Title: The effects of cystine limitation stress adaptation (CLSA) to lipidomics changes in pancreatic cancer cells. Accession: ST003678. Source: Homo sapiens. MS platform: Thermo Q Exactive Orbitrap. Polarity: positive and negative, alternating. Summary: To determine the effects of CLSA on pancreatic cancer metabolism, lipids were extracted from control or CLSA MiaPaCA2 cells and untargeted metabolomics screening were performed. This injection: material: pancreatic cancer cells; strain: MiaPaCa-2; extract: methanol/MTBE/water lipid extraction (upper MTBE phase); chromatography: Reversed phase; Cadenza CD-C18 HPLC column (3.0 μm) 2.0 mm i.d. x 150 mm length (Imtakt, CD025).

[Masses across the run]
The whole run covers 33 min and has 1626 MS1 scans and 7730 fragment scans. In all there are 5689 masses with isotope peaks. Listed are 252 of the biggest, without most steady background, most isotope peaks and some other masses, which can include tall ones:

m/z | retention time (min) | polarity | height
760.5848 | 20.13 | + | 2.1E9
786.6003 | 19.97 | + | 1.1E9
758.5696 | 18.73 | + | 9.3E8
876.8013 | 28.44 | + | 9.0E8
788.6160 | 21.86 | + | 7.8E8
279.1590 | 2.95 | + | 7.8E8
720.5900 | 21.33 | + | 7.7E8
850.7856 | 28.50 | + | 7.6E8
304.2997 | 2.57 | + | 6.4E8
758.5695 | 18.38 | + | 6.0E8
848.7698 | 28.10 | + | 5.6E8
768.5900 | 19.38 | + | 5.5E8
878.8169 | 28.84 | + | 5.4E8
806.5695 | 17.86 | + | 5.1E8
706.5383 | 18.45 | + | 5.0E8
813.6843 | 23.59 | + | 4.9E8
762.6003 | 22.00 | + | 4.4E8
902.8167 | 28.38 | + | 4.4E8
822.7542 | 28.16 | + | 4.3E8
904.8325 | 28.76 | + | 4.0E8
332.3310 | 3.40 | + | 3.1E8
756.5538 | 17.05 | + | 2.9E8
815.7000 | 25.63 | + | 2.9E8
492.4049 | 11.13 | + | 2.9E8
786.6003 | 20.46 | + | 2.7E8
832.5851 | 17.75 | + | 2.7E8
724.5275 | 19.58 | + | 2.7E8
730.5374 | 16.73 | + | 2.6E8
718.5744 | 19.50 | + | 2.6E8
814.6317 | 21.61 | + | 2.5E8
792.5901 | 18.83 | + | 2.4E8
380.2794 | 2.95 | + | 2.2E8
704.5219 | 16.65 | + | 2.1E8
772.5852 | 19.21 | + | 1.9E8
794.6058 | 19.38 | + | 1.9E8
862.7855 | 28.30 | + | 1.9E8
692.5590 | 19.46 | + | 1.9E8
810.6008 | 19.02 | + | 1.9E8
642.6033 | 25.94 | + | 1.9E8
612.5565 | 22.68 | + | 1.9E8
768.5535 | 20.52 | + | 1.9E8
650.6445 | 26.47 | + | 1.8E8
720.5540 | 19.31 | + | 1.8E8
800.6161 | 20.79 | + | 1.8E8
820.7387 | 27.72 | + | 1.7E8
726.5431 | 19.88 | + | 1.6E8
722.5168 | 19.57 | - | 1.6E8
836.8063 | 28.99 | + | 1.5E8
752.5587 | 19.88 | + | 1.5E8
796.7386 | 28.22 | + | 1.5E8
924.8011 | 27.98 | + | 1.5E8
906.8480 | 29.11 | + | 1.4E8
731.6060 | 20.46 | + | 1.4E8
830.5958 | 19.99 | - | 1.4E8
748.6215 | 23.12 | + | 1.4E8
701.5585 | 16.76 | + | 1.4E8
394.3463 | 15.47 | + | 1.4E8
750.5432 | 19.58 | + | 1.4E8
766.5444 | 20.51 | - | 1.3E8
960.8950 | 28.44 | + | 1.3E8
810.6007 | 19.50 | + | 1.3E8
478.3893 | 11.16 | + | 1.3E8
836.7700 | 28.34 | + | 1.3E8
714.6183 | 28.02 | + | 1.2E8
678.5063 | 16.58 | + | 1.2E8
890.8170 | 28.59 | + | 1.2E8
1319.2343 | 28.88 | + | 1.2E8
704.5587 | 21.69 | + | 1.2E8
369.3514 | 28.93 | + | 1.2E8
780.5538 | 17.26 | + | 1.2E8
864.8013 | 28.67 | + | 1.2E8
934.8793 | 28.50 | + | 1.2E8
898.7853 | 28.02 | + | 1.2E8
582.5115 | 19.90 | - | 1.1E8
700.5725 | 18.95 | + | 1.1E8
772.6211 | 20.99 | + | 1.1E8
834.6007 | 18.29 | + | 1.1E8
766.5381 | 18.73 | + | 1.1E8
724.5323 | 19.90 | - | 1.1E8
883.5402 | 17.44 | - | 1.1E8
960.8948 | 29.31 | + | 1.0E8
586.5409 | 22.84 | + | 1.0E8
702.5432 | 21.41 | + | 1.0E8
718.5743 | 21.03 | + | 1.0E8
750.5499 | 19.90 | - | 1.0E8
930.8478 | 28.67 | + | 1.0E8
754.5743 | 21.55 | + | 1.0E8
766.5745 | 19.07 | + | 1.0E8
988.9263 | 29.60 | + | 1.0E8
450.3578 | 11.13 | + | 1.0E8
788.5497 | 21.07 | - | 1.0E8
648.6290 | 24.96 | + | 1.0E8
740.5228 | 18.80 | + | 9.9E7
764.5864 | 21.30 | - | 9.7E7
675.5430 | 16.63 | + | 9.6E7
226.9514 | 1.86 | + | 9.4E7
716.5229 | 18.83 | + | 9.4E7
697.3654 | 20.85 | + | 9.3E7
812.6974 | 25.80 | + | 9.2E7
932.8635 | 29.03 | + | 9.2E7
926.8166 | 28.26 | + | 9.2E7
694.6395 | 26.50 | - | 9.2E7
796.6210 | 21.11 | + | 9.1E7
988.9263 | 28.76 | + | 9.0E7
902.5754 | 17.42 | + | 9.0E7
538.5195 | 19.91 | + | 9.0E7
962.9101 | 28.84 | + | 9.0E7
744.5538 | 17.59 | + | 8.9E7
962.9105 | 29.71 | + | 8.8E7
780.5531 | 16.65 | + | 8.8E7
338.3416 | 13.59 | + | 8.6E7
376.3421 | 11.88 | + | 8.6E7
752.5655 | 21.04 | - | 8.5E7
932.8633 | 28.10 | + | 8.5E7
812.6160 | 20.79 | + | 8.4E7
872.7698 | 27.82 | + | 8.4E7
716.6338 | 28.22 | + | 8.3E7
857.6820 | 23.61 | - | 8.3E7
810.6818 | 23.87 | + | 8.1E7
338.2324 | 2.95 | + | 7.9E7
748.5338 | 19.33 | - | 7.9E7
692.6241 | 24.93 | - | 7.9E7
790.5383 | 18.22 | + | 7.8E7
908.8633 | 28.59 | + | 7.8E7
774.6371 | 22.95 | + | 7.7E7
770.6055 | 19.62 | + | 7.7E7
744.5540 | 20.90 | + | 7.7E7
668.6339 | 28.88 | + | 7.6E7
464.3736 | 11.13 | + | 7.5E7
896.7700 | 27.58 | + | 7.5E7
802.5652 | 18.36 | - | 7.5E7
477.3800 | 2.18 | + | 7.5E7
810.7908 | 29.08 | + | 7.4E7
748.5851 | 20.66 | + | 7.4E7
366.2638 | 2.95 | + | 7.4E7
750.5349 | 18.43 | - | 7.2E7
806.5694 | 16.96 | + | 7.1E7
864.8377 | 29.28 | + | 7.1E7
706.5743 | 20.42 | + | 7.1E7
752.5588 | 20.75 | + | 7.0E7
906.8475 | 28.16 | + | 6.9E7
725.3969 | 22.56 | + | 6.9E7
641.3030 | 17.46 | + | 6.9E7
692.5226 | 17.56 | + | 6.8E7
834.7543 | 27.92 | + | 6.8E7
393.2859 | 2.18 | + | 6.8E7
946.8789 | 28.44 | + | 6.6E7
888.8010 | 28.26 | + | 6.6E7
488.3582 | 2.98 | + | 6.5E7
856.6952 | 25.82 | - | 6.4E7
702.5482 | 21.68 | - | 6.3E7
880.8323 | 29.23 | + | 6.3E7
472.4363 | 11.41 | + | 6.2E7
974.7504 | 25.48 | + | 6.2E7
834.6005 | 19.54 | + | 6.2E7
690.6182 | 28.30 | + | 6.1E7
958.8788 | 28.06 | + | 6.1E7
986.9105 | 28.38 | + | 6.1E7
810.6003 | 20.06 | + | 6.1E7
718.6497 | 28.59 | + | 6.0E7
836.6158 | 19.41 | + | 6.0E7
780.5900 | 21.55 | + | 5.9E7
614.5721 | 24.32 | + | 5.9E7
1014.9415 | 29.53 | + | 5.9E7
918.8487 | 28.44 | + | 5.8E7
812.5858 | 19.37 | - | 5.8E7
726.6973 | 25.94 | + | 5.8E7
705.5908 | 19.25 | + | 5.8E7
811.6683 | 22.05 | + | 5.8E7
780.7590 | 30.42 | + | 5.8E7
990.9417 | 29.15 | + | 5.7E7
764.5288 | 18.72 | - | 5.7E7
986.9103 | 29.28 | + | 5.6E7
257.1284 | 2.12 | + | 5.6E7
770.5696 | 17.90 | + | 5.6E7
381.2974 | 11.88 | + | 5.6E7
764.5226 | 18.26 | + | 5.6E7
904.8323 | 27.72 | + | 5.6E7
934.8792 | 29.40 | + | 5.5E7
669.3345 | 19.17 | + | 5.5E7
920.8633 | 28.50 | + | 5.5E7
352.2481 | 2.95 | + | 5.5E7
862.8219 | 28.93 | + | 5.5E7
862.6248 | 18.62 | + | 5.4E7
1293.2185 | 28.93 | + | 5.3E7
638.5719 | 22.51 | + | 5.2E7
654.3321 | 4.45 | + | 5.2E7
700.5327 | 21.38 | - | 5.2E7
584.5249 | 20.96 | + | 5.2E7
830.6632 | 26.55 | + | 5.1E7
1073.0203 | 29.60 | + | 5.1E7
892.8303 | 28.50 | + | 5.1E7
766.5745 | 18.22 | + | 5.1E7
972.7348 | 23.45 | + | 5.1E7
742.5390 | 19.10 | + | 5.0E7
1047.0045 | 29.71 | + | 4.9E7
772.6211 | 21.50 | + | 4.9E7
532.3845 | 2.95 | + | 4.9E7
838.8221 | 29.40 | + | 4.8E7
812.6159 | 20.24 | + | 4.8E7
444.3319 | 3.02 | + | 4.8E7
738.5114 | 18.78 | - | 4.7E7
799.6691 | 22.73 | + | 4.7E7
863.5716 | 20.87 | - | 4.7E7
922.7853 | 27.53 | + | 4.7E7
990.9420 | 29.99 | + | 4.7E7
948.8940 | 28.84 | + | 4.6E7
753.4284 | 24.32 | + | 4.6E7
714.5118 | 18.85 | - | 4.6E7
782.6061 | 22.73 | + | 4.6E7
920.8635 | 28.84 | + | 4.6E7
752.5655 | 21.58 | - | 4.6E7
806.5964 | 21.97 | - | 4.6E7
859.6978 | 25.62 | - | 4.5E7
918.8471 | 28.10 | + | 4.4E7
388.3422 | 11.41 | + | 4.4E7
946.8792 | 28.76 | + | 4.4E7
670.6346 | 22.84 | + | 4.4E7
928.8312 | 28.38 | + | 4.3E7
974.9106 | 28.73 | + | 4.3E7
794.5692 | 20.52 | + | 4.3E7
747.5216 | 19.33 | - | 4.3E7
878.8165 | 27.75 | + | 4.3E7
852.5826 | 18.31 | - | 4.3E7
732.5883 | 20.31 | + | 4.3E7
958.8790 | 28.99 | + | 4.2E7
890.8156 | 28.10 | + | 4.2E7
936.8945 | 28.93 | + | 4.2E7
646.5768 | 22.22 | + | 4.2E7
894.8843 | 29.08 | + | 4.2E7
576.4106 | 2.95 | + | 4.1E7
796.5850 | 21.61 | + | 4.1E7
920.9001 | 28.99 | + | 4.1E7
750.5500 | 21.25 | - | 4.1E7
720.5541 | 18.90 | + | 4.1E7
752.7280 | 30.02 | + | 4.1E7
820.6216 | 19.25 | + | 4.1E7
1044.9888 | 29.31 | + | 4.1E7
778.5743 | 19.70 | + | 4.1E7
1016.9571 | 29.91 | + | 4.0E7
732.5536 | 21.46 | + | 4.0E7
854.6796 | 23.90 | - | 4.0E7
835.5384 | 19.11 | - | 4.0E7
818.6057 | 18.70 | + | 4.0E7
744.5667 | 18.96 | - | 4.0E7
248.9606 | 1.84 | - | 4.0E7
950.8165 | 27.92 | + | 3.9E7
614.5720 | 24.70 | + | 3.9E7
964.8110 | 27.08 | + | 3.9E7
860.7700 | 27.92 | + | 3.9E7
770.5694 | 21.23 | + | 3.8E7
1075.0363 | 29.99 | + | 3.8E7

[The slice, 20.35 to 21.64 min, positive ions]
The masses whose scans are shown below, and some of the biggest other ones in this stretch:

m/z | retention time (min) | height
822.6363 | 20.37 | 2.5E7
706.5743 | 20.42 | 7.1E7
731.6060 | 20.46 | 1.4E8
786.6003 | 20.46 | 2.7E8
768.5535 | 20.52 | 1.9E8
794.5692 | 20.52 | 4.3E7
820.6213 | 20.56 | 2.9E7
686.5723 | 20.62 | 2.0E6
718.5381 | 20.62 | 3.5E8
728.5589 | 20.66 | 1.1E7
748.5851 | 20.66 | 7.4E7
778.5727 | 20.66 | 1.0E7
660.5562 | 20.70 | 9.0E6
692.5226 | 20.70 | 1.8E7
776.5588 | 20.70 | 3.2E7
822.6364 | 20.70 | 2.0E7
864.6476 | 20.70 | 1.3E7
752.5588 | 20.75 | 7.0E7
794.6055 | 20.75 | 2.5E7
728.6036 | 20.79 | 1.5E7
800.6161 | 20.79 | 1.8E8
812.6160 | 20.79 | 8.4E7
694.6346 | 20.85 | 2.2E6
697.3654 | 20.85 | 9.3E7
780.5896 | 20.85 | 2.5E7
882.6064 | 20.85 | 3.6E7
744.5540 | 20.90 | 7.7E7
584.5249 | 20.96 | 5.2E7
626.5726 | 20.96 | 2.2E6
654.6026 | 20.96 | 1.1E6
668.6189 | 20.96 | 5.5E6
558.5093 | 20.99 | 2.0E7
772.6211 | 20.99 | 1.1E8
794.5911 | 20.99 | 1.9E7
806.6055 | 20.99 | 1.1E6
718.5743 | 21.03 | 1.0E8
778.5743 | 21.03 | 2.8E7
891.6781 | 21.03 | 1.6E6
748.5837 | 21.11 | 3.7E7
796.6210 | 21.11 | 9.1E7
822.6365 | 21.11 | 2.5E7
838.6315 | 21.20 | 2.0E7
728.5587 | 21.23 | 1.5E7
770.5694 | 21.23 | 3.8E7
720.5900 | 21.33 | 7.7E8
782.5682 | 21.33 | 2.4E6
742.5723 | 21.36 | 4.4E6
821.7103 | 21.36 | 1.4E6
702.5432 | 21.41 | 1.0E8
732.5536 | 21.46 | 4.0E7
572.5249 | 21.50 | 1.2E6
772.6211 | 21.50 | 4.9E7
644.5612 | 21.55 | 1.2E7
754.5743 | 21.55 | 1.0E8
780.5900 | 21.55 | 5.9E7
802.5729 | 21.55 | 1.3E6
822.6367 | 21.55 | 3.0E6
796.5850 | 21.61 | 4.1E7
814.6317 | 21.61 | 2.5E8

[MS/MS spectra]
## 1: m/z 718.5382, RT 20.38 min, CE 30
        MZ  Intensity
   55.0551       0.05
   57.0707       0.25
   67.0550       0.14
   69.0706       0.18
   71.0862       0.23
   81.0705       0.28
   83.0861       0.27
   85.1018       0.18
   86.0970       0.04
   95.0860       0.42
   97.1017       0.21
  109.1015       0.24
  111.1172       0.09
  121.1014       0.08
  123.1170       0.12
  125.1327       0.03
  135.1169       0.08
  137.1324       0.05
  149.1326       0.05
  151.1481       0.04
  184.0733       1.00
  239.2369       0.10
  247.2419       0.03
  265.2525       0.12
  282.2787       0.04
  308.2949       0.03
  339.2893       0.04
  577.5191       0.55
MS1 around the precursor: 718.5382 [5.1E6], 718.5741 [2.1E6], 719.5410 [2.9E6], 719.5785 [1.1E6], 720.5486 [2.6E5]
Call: The ion is C39H77NO8P+. (p = 1.00). Likely class: Glycerophospholipids.
Fragment ions:
  55.0551 C4H7+
  57.0707 C4H9+
  67.0550 C5H7+
  69.0706 C5H9+
  71.0862 C5H11+
  81.0705 C6H9+
  83.0861 C6H11+
  85.1018 C6H13+
  95.0860 C7H11+
  97.1017 C7H13+
  109.1015 C8H13+
  111.1172 C8H15+
  121.1014 C9H13+
  123.1170 C9H15+
  135.1169 C10H15+
  137.1324 C10H17+
  149.1326 C11H17+
  184.0733 C5H15NO4P+
  239.2369 C16H31O+
  265.2525 C18H33O+
  339.2893 C21H39O3+
  577.5191 C37H69O4+

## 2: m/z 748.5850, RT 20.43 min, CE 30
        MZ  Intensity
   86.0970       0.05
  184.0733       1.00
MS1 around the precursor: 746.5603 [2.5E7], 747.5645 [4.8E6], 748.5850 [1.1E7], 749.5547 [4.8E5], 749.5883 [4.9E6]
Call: PC 33:0, C41H82NO8P, [M+H]+; phosphatidylcholine by its class-specific fragments. Only the total of carbons and double bonds is known.
Fragment ions:
  86.0970 C5H12N+
  184.0733 C5H15NO4P+

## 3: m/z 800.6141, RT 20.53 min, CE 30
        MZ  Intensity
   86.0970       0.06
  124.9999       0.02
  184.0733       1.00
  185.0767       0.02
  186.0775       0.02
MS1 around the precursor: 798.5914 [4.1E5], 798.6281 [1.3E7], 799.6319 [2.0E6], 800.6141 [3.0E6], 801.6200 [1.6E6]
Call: The ion is C45H87NO8P+. (p = 1.00). Likely class: Glycerophospholipids.
Fragment ions:
  86.0970 C5H12N+
  184.0733 C5H15NO4P+

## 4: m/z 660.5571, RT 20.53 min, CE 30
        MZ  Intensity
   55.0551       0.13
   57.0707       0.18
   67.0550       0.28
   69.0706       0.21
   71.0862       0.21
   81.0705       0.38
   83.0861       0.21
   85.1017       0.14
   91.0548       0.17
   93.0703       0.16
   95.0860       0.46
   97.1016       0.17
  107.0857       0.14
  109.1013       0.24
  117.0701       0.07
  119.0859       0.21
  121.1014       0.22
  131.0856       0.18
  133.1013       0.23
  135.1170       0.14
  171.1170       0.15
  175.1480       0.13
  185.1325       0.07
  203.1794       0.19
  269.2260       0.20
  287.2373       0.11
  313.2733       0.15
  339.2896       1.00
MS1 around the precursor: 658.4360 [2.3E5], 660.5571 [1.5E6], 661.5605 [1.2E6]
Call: C41H74NO5+; most likely C41H70O5 as [M+NH4]+. No structure assigned. (p = 0.98). Likely class: Glycerolipids.
Fragment ions:
  55.0551 C4H7+
  57.0707 C4H9+
  67.0550 C5H7+
  69.0706 C5H9+
  71.0862 C5H11+
  81.0705 C6H9+
  83.0861 C6H11+
  85.1017 C6H13+
  91.0548 C7H7+
  93.0703 C7H9+
  95.0860 C7H11+
  97.1016 C7H13+
  107.0857 C8H11+
  109.1013 C8H13+
  117.0701 C9H9+
  119.0859 C9H11+
  121.1014 C9H13+
  131.0856 C10H11+
  133.1013 C10H13+
  135.1170 C10H15+
  171.1170 C13H15+
  175.1480 C13H19+
  185.1325 C14H17+
  203.1794 C15H23+
  269.2260 C20H29+
  287.2373 C20H31O+
  313.2733 C19H37O3+
  339.2896 C21H39O3+

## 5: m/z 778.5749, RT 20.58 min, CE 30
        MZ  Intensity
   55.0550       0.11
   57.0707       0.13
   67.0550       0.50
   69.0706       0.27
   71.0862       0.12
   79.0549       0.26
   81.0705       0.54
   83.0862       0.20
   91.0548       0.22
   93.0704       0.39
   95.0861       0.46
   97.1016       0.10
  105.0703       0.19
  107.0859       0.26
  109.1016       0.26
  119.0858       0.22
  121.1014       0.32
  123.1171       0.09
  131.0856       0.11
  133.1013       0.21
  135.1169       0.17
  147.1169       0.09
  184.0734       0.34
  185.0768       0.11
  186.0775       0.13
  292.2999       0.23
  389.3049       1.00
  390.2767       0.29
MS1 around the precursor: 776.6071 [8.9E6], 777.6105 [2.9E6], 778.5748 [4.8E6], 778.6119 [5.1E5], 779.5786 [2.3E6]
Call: Best ion formula, uncertain: C45H81NO7P+. (p = 0.86). Likely class: Glycerophospholipids.
Fragment ions:
  55.0550 C4H7+
  57.0707 C4H9+
  67.0550 C5H7+
  69.0706 C5H9+
  71.0862 C5H11+
  79.0549 C6H7+
  81.0705 C6H9+
  83.0862 C6H11+
  91.0548 C7H7+
  93.0704 C7H9+
  95.0861 C7H11+
  97.1016 C7H13+
  105.0703 C8H9+
  107.0859 C8H11+
  109.1016 C8H13+
  119.0858 C9H11+
  121.1014 C9H13+
  123.1171 C9H15+
  131.0856 C10H11+
  133.1013 C10H13+
  135.1169 C10H15+
  147.1169 C11H15+
  184.0734 C5H15NO4P+
  292.2999 C20H38N+
  389.3049 C25H41O3+
  390.2767 C20H41NO4P+

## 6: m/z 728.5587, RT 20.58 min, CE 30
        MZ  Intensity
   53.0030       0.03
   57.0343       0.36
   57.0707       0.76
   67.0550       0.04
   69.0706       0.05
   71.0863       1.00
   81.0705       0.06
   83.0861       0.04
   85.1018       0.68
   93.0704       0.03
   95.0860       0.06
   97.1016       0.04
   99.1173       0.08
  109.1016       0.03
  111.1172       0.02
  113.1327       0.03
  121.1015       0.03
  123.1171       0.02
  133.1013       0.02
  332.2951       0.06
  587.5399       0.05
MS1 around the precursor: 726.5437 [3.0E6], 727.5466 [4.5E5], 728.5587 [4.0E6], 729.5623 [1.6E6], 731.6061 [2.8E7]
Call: The ion is C41H79NO7P+. (p = 0.91). Likely class: Glycerophospholipids.
Fragment ions:
  57.0343 C3H5O+
  57.0707 C4H9+
  69.0706 C5H9+
  71.0863 C5H11+
  81.0705 C6H9+
  85.1018 C6H13+
  95.0860 C7H11+
  97.1016 C7H13+
  99.1173 C7H15+
  332.2951 C22H38NO+
  587.5399 C39H71O3+

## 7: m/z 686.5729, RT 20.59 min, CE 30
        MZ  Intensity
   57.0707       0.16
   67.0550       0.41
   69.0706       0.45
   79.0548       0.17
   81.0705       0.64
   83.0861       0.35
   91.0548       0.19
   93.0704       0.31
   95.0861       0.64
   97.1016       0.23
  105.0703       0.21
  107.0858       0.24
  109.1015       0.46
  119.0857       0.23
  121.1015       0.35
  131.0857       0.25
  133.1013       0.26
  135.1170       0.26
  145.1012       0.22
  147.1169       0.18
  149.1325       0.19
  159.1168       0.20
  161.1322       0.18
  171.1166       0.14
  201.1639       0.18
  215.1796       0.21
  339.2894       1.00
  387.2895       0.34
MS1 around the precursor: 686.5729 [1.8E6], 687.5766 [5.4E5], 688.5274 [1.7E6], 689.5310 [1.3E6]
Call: Best ion formula, uncertain: C43H76NO5+.
Fragment ions:
  57.0707 C4H9+
  67.0550 C5H7+
  69.0706 C5H9+
  79.0548 C6H7+
  81.0705 C6H9+
  83.0861 C6H11+
  91.0548 C7H7+
  93.0704 C7H9+
  95.0861 C7H11+
  97.1016 C7H13+
  105.0703 C8H9+
  107.0858 C8H11+
  109.1015 C8H13+
  119.0857 C9H11+
  121.1015 C9H13+
  131.0857 C10H11+
  133.1013 C10H13+
  135.1170 C10H15+
  145.1012 C11H13+
  147.1169 C11H15+
  149.1325 C11H17+
  159.1168 C12H15+
  161.1322 C12H17+
  171.1166 C13H15+
  201.1639 C15H21+
  215.1796 C16H23+
  339.2894 C21H39O3+
  387.2895 C25H39O3+

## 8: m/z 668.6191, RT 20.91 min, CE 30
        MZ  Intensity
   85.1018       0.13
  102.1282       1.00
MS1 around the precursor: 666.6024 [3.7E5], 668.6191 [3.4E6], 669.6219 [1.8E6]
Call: Best ion formula, uncertain: C41H82NO5+. (p = 0.86).
Fragment ions:
  85.1018 C6H13+

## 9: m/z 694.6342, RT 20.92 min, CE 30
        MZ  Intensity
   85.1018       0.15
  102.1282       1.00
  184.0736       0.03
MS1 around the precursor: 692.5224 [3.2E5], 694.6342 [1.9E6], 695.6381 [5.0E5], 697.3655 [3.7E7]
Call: Best ion formula, uncertain: C43H84NO5+. (p = 0.88).
Fragment ions:
  85.1018 C6H13+
  102.1282 C6H16N+

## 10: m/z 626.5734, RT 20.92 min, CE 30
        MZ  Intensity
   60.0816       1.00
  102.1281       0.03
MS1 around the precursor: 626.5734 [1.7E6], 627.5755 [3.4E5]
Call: Best ion formula, uncertain: C38H76NO5+. (p = 0.76).
Fragment ions:
  60.0816 C3H10N+

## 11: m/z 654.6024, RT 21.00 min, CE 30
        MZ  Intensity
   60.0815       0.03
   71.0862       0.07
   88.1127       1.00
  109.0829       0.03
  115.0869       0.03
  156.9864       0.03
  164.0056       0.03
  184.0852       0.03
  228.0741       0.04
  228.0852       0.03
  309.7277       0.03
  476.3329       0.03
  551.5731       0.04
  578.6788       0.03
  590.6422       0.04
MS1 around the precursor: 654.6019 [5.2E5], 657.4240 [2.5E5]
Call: Small ions: 88.1127 C5H14N+, 71.0862 C5H11+. Tentative formulas, best first: C40H80NO5+ 0.63. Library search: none.

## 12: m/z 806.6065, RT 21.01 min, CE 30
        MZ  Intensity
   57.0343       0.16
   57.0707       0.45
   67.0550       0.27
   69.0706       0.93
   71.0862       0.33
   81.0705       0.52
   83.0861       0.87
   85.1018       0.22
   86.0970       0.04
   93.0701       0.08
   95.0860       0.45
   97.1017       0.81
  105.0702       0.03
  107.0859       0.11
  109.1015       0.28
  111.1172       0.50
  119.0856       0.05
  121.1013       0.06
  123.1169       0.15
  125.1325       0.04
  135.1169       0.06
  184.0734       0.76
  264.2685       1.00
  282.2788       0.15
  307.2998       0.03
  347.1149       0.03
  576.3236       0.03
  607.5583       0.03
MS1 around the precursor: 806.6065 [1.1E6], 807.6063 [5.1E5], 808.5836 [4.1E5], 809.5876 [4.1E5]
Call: Best ion formula, uncertain: C45H86NNaO7P+.
Fragment ions:
  57.0343 C3H5O+
  57.0707 C4H9+
  67.0550 C5H7+
  69.0706 C5H9+
  71.0862 C5H11+
  81.0705 C6H9+
  83.0861 C6H11+
  85.1018 C6H13+
  86.0970 C5H12N+
  93.0701 C7H9+
  95.0860 C7H11+
  97.1017 C7H13+
  107.0859 C8H11+
  109.1015 C8H13+
  111.1172 C8H15+
  119.0856 C9H11+
  121.1013 C9H13+
  123.1169 C9H15+
  125.1325 C9H17+
  135.1169 C10H15+
  264.2685 C18H34N+
  282.2788 C18H36NO+

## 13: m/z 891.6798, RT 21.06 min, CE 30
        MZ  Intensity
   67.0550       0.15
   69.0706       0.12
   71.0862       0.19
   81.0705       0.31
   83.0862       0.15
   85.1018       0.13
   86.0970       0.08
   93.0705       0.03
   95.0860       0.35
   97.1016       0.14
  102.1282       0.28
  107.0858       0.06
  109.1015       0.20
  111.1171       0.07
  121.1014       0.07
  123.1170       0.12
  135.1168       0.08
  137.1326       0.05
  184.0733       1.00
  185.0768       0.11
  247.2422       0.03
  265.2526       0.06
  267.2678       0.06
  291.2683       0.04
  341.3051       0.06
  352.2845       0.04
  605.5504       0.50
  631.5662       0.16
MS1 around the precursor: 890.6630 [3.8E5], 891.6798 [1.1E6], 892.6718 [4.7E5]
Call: Small ions: 135.1168 C10H15+, 123.1170 C9H15+, 121.1014 C9H13+, 111.1171 C8H15+, 109.1015 C8H13+, 107.0858 C8H11+, 102.1282 C6H16N+, 97.1016 C7H13+, 95.0860 C7H11+, 86.0970 C5H12N+, 85.1018 C6H13+, 83.0862 C6H11+, 81.0705 C6H9+, 71.0862 C5H11+, 69.0706 C5H9+, 67.0550 C5H7+. No formula scored well. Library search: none.

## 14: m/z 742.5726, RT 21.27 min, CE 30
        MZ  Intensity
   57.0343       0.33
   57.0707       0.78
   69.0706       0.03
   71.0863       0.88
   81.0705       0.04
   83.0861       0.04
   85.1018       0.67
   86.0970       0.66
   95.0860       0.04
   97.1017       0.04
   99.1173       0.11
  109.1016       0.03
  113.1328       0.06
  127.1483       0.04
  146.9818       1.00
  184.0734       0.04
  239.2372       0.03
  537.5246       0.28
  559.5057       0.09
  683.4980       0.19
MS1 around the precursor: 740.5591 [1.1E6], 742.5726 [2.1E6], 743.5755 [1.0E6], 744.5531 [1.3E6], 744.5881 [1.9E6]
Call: C40H82NNaO7P+; most likely C40H82NO7P as [M+Na]+. No structure assigned. (p = 0.86). Likely class: Glycerophospholipids.
Fragment ions:
  57.0343 C3H5O+
  57.0707 C4H9+
  71.0863 C5H11+
  81.0705 C6H9+
  85.1018 C6H13+
  86.0970 C5H12N+
  99.1173 C7H15+
  113.1328 C8H17+
  127.1483 C9H19+
  146.9818 C2H5NaO4P+
  537.5246 C35H69O3+
  559.5057 C35H68NaO3+
  683.4980 C37H73NaO7P+ loss of C3H9N

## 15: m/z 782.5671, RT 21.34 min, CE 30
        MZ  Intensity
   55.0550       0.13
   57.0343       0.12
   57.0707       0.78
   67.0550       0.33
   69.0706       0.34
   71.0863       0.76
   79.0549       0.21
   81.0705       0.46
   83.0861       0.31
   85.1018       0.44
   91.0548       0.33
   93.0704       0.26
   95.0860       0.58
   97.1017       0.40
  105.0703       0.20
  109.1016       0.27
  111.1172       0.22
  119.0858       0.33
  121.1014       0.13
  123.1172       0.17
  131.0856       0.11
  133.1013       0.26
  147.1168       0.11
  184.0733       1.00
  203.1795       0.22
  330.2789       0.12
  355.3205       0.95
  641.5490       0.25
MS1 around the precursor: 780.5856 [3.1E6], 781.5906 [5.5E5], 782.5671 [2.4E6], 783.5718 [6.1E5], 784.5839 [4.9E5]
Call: Best ion formula, uncertain: C44H81NO8P+. A better scan would help confirm this. (p = 0.71).
Fragment ions:
  55.0550 C4H7+
  57.0343 C3H5O+
  57.0707 C4H9+
  67.0550 C5H7+
  69.0706 C5H9+
  71.0863 C5H11+
  79.0549 C6H7+
  81.0705 C6H9+
  83.0861 C6H11+
  85.1018 C6H13+
  91.0548 C7H7+
  93.0704 C7H9+
  95.0860 C7H11+
  97.1017 C7H13+
  105.0703 C8H9+
  109.1016 C8H13+
  111.1172 C8H15+
  119.0858 C9H11+
  121.1014 C9H13+
  123.1172 C9H15+
  131.0856 C10H11+
  133.1013 C10H13+
  147.1168 C11H15+
  184.0733 C5H15NO4P+
  203.1795 C15H23+
  330.2789 C22H36NO+
  355.3205 C22H43O3+
  641.5490 C42H73O4+

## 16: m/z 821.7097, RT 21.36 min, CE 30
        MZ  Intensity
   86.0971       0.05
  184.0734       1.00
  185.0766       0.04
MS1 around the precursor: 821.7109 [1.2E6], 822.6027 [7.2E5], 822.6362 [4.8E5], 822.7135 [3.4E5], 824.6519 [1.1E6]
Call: Best ion formula, uncertain: C46H98N2O7P+. (p = 0.86).
Fragment ions:
  86.0971 C5H12N+
  184.0734 C5H15NO4P+

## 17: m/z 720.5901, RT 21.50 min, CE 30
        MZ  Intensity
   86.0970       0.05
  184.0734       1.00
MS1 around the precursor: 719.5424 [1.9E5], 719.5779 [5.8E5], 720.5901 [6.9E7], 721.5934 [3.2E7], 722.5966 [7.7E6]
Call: This mass peaks at the same time as that of scan 14, and the two masses fit one molecule, C40H82NO7P, as [M+Na]+ there and [M+H]+ here. Lipid: PC O-32:0 (C40H82NO7P, [M+H]+). Only the total of carbons and double bonds is known.
Fragment ions:
  86.0970 C5H12N+
  184.0734 C5H15NO4P+

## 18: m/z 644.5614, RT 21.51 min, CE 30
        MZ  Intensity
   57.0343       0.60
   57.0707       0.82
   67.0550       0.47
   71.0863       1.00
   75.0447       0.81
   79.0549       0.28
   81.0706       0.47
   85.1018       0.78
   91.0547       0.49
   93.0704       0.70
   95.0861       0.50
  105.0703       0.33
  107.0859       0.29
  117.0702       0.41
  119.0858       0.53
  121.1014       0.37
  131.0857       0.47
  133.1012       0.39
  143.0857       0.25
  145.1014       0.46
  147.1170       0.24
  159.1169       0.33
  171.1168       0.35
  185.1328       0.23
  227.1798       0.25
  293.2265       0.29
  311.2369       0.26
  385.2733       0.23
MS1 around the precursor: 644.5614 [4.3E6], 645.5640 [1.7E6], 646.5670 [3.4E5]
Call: The ion is C41H74NO4+. (p = 1.00). Likely class: Glycerolipids.
Fragment ions:
  57.0343 C3H5O+
  57.0707 C4H9+
  67.0550 C5H7+
  71.0863 C5H11+
  75.0447 C3H7O2+
  79.0549 C6H7+
  81.0706 C6H9+
  85.1018 C6H13+
  91.0547 C7H7+
  93.0704 C7H9+
  95.0861 C7H11+
  105.0703 C8H9+
  107.0859 C8H11+
  117.0702 C9H9+
  119.0858 C9H11+
  121.1014 C9H13+
  131.0857 C10H11+
  133.1012 C10H13+
  143.0857 C11H11+
  145.1014 C11H13+
  147.1170 C11H15+
  159.1169 C12H15+
  171.1168 C13H15+
  185.1328 C14H17+
  227.1798 C17H23+
  293.2265 C22H29+
  311.2369 C22H31O+

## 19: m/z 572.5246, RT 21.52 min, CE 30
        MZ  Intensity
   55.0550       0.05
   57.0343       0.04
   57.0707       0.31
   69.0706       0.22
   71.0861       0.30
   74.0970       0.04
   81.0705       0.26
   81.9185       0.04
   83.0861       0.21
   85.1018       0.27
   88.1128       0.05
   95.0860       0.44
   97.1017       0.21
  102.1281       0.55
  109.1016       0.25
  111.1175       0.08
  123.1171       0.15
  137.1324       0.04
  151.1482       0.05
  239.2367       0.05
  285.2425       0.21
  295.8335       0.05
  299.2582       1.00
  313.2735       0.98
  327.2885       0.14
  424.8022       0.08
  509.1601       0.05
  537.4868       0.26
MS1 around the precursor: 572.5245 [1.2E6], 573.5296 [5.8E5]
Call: The ion is C34H70NO5+. (p = 1.00). Likely class: Glycerolipids.
Fragment ions:
  55.0550 C4H7+
  57.0707 C4H9+
  69.0706 C5H9+
  71.0861 C5H11+
  81.0705 C6H9+
  83.0861 C6H11+
  85.1018 C6H13+
  95.0860 C7H11+
  97.1017 C7H13+
  109.1016 C8H13+
  111.1175 C8H15+
  123.1171 C9H15+
  137.1324 C10H17+
  151.1482 C11H19+
  239.2367 C16H31O+
  285.2425 C17H33O3+
  299.2582 C18H35O3+
  313.2735 C19H37O3+
  327.2885 C20H39O3+
  537.4868 C34H65O4+ loss of H2O + NH3

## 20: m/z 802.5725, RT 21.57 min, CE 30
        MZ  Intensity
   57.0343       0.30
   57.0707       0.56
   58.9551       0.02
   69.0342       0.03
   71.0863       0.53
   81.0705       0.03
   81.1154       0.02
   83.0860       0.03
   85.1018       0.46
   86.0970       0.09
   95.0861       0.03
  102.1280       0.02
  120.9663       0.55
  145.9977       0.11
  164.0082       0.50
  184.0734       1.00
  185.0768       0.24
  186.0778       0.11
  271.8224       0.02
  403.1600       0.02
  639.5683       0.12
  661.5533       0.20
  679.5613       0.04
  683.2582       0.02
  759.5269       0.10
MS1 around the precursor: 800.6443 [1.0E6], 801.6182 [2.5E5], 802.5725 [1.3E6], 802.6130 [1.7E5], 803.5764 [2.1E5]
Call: Best ion formula, uncertain: C45H82NNaO7P+. (p = 0.77).
Fragment ions:
  57.0343 C3H5O+
  57.0707 C4H9+
  71.0863 C5H11+
  85.1018 C6H13+
  86.0970 C5H12N+
  145.9977 C2H6NNaO3P+
  164.0082 C2H8NNaO4P+
  639.5683 C41H76NaO3+
  661.5533 C43H74NaO3+

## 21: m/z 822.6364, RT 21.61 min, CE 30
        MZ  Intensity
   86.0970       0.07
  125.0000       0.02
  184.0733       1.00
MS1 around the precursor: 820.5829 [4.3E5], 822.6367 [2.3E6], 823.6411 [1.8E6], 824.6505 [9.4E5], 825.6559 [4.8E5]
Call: C48H89NO7P+; most likely C48H88NO7P as [M+H]+. No structure assigned. (p = 1.00). Likely class: Glycerophospholipids.
Fragment ions:
  86.0970 C5H12N+
  184.0733 C5H15NO4P+

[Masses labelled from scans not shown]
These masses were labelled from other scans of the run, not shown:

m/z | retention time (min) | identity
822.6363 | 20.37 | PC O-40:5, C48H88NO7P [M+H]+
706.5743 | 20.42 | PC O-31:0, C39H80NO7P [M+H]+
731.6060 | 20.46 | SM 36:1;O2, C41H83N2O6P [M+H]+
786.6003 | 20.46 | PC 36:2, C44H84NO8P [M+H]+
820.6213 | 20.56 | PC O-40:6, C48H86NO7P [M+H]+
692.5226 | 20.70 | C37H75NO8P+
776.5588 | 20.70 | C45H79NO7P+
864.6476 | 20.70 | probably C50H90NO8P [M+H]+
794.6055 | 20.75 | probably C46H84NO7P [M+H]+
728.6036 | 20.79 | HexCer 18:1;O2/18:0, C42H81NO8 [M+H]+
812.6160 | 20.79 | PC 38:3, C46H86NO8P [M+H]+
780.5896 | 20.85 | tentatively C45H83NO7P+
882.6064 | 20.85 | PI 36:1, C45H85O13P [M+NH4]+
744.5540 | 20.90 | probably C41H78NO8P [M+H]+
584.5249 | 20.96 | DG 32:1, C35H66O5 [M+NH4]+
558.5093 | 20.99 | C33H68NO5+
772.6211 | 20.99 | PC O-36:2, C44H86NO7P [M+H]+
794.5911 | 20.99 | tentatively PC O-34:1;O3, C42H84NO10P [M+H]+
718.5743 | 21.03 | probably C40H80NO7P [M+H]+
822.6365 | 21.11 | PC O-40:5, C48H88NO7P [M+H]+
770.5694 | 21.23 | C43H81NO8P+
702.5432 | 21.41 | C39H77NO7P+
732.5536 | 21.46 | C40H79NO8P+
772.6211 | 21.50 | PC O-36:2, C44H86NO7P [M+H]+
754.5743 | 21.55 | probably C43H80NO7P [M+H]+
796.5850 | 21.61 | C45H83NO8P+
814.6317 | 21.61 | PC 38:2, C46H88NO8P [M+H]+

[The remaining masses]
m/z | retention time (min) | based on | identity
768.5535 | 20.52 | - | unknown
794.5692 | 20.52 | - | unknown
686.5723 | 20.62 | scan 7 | tentatively C43H76NO5+
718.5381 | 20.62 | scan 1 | C39H77NO8P+
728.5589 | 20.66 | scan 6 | C41H79NO7P+
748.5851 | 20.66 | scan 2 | PC 33:0, C41H82NO8P [M+H]+
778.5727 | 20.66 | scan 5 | tentatively C45H81NO7P+
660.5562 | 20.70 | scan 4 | probably C41H70O5 [M+NH4]+
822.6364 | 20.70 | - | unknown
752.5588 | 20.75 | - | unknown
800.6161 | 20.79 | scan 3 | C45H87NO8P+
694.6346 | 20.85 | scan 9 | tentatively C43H84NO5+
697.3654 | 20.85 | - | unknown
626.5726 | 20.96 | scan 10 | tentatively C38H76NO5+
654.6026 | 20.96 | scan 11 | unknown
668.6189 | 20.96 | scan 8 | tentatively C41H82NO5+
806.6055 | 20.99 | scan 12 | tentatively C45H86NNaO7P+
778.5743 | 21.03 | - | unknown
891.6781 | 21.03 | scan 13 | unknown
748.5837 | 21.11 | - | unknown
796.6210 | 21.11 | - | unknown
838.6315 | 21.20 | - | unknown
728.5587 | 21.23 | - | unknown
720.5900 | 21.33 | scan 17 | PC O-32:0, C40H82NO7P [M+H]+
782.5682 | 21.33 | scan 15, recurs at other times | tentatively C44H81NO8P+ (perhaps background, or a peak's tail)
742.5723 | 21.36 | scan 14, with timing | probably [M+Na]+ of the molecule that gives 720.5900 (PC O-32:0)
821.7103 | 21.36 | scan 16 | tentatively C46H98N2O7P+
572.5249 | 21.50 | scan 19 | C34H70NO5+
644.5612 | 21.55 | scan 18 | C41H74NO4+
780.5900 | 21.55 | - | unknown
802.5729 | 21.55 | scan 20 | tentatively C45H82NNaO7P+
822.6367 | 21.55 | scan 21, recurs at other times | probably C48H88NO7P [M+H]+ (perhaps background, or a peak's tail)

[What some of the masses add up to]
- At 21.33 min, 2 masses probably come from one molecule, PC O-32:0 (C40H82NO7P): 720.5900 [M+H]+ and 742.5723 [M+Na]+.